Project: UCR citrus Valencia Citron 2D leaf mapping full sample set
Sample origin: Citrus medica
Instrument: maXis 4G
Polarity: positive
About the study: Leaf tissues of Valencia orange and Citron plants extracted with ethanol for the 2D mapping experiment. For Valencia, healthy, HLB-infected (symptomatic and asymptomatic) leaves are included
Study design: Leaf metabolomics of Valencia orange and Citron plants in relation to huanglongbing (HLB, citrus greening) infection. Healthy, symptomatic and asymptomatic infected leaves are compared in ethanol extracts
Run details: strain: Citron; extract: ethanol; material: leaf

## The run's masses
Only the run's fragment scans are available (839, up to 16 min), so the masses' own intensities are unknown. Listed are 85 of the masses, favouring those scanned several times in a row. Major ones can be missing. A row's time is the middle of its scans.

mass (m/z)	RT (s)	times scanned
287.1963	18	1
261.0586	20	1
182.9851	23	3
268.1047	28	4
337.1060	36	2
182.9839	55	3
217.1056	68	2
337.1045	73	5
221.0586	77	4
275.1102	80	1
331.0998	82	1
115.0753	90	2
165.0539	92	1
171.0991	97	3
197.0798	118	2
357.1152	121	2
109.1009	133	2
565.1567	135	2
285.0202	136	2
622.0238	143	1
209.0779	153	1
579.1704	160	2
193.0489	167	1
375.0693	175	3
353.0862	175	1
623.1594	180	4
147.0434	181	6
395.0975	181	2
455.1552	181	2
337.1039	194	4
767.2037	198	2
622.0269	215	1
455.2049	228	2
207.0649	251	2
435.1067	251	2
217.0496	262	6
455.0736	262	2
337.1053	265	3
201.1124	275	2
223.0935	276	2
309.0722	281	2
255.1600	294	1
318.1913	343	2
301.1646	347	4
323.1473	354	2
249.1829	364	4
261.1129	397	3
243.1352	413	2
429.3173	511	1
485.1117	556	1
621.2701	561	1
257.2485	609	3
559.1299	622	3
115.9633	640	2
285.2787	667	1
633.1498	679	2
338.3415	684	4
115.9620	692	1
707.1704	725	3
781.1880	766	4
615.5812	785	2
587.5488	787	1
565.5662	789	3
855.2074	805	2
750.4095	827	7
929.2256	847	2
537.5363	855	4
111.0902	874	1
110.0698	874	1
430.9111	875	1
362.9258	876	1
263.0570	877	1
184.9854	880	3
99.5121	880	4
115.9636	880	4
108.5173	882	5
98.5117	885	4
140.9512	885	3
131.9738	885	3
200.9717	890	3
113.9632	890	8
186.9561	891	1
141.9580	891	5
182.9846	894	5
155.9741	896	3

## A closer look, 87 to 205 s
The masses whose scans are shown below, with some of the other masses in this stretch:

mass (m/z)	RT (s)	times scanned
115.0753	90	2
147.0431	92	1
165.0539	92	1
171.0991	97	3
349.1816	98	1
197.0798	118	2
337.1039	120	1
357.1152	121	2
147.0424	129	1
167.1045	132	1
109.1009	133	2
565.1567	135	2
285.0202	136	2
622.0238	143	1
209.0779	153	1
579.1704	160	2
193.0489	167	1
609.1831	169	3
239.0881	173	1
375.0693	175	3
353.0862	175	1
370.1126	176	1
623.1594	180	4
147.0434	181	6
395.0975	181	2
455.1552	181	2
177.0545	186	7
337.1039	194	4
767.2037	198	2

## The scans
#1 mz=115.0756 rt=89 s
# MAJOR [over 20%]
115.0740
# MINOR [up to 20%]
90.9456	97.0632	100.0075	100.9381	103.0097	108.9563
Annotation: Likely formula C6H10O2 ([M+H]+, ion C6H11O2+).

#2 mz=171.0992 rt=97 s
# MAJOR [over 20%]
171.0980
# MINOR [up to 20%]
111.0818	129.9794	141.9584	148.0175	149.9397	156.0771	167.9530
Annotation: The ion is C7H16NaO3+. Another ion of the same compound would help confirm this.

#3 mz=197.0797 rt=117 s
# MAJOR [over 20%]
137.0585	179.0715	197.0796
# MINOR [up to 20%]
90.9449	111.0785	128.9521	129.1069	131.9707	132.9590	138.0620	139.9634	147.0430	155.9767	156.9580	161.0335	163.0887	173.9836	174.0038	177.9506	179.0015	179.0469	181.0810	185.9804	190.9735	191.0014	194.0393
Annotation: The ion is C10H13O4+. This scan alone may not settle the call.

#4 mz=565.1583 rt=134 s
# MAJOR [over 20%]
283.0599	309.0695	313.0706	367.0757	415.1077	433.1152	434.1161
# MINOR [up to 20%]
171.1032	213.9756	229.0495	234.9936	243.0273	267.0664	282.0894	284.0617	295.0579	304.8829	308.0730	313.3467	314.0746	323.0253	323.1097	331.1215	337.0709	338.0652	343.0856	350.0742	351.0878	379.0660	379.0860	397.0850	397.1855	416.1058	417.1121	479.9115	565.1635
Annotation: Likely formula C26H28O14 ([M+H]+, ion C26H29O14+).
Peak formulas, by exact mass:
433.1152 C21H21O10+
415.1077 C14H23O14+
379.0860 C14H19O12+
379.0660 C17H15O10+
351.0878 C20H15O6+
343.0856 C11H19O12+
337.0709 C19H13O6+
323.1097 C16H19O7+
323.0253 C10H11O12+
313.0706 C17H13O6+
295.0579 C17H11O5+
283.0599 C16H11O5+
267.0664 C16H11O4+
243.0273 C13H7O5+
229.0495 C13H9O4+
Structure candidates for C26H28O14 [M+H]+, most likely first:
0.10 Isovitexin 2''-O-arabinoside, O=c1cc(-c2ccc(O)cc2)oc2cc(O)c(C3OC(CO)C(O)C(O)C3OC3OCC(O)C(O)C3O)c(O)c12
0.06 O=c1cc(-c2ccc(O)cc2)oc2c(C3OC(CO)C(O)C(O)C3OC3OCC(O)C(O)C3O)c(O)cc(O)c12
0.04 O=c1cc(-c2ccc(O)cc2)oc2c(C3OC(CO)C(O)C(O)C3OC3OC(CO)C(O)C3O)c(O)cc(O)c12
0.80 other

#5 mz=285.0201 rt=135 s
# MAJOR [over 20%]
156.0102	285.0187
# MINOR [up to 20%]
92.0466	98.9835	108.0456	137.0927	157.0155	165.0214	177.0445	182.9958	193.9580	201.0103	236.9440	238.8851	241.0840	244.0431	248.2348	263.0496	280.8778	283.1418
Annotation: Likely Sulfachloropyridazine, Nc1ccc(S(=O)(=O)Nc2ccc(Cl)nn2)cc1 (C10H9ClN4O2S, [M+H]+). Class: Benzene and substituted derivatives.
Peak formulas, by exact mass:
285.0187 precursor
156.0102 C6H6NO2S+
Structure candidates for C10H9ClN4O2S [M+H]+, most likely first:
0.72 Sulfachloropyridazine, Nc1ccc(S(=O)(=O)Nc2ccc(Cl)nn2)cc1
0.09 Sulfaclozine, Nc1ccc(S(=O)(=O)Nc2cncc(Cl)n2)cc1
0.19 other

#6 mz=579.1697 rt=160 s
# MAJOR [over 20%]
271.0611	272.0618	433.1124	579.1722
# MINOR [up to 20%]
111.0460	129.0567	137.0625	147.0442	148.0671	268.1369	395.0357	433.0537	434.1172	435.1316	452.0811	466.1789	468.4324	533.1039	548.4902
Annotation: Tentatively Isorhoifolin, CC1OC(OCC2OC(Oc3cc(O)c4c(=O)cc(-c5ccc(O)cc5)oc4c3)C(O)C(O)C2O)C(O)C(O)C1O or a related isomer (C27H30O14, [M+H]+).
Peak formulas, by exact mass:
579.1722 precursor
433.1124 C21H21O10+
271.0611 C15H11O5+

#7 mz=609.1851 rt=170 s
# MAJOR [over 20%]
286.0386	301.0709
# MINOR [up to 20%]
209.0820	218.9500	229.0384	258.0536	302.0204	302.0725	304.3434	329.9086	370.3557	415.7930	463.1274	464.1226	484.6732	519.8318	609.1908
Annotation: Best ion formula, uncertain: C28H33O15+.
Peak formulas, by exact mass:
301.0709 C16H13O6+
209.0820 C11H13O4+

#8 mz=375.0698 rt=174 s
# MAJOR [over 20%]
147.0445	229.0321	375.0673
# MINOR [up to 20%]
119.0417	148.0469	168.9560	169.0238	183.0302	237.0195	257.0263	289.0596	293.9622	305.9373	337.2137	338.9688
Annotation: Best ion formula, uncertain: C16H16NaO9+. This scan alone may not settle the call.
Peak formulas, by exact mass:
375.0673 precursor
147.0445 C9H7O2+
Structure candidates for C16H16O9 [M+Na]+, most likely first:
0.21 COC(=O)CC(C(=O)O)C(OC(=O)C=Cc1ccc(O)cc1)C(=O)O
0.79 other

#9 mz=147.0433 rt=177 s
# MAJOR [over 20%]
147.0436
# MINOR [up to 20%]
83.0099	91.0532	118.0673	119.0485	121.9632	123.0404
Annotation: Best ion formula, uncertain: C9H7O2+. Possibly formed in the source.
Peak formulas, by exact mass:
147.0436 precursor
119.0485 C8H7O+
91.0532 C7H7+

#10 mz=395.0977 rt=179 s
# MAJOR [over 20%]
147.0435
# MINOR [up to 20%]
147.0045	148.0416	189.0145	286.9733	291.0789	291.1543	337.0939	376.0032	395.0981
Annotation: Likely formula C18H20O11 ([M+H-H2O]+, ion C18H19O10+). This scan alone may not settle the call.
Peak formulas, by exact mass:
395.0981 precursor
147.0435 C9H7O2+

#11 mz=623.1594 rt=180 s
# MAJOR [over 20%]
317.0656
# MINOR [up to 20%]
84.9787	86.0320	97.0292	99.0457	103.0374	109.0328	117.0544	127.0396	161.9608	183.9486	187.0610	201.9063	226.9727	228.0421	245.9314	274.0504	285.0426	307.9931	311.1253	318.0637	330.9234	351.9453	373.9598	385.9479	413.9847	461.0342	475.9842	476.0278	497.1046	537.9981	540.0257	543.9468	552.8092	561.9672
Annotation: Likely formula C28H30O16 ([M+H]+, ion C28H31O16+).
Peak formulas, by exact mass:
497.1046 C25H21O11+
461.0342 C20H13O13+
317.0656 C16H13O7+
311.1253 C19H19O4+
285.0426 C8H13O11+
127.0396 C6H7O3+
117.0544 C5H9O3+
103.0374 C4H7O3+
97.0292 C5H5O2+

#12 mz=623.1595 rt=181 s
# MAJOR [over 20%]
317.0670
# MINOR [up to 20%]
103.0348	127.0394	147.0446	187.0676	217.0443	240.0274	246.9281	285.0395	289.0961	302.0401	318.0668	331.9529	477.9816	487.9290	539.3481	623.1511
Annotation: Likely formula C28H30O16 ([M+H]+, ion C28H31O16+).
Peak formulas, by exact mass:
317.0670 C16H13O7+
285.0395 C15H9O6+
147.0446 C9H7O2+
127.0394 C6H7O3+

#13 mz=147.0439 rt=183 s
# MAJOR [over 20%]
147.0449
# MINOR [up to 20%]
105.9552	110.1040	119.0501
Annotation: Best ion formula, uncertain: C9H7O2+. Possibly formed in the source.

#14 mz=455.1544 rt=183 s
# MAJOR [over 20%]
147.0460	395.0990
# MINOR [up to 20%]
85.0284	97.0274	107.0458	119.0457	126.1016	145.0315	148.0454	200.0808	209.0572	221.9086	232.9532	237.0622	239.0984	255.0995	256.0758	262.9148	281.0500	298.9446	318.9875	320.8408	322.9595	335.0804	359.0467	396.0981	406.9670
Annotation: Best ion formula, uncertain: C21H27O11+. Some main peaks are unassigned, so the spectrum may be mixed.

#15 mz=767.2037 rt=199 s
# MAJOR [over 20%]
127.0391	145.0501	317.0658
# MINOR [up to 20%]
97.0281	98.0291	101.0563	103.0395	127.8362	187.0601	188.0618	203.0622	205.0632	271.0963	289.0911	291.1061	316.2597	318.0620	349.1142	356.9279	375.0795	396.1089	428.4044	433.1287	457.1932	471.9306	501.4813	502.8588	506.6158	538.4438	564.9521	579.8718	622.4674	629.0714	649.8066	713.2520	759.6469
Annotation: Best ion formula, uncertain: C34H39O20+.
Peak formulas, by exact mass:
433.1287 C25H21O7+
349.1142 C14H21O10+
317.0658 C16H13O7+
291.1061 C12H19O8+
289.0911 C12H17O8+
271.0963 C16H15O4+
205.0632 C15H9O+
187.0601 C8H11O5+
145.0501 C6H9O4+
127.0391 C6H7O3+
103.0395 C4H7O3+
97.0281 C5H5O2+

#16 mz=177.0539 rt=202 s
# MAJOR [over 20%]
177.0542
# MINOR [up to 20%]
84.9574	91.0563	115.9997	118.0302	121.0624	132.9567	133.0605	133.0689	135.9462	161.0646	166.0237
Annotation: Best ion formula, uncertain: C10H9O3+.

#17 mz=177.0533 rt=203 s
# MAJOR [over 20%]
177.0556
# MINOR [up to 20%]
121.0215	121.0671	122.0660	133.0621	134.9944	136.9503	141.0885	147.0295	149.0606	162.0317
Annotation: The ion is C10H9O3+. This scan alone may not settle the call.

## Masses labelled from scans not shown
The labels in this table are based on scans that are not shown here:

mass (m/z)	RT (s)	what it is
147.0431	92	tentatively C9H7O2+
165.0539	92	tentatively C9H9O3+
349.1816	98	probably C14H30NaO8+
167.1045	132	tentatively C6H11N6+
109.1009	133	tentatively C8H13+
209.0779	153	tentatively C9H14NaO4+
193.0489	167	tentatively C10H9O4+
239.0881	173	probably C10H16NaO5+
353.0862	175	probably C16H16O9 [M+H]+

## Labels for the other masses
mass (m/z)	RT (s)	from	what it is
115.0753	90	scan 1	probably C6H10O2 [M+H]+
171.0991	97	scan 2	probably C7H16NaO3+
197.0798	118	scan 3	probably C10H13O4+
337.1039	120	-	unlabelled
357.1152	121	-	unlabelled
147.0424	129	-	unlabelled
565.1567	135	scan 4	probably C26H28O14 [M+H]+
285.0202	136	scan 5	likely Sulfachloropyridazine, C10H9ClN4O2S [M+H]+, often an added standard
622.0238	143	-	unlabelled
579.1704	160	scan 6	tentatively Isorhoifolin or an isomer, C27H30O14 [M+H]+
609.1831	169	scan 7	tentatively C28H33O15+
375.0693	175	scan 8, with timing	probably [M+Na]+ of the molecule that gives 353.0862 (C16H16O9)
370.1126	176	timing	probably [M+NH4]+ of the molecule that gives 353.0862 (C16H16O9)
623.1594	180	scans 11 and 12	probably C28H30O16 [M+H]+
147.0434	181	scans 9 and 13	tentatively C9H7O2+
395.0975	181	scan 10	probably C18H20O11 [M+H-H2O]+
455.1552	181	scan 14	tentatively C21H27O11+ (the spectrum may be mixed)
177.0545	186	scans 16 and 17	tentatively C10H9O3+
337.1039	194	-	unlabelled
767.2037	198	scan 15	tentatively C34H39O20+

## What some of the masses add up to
- At 175 s, 3 masses probably come from one molecule, C16H16O9: 353.0862 [M+H]+, 375.0693 [M+Na]+ and 370.1126 [M+NH4]+.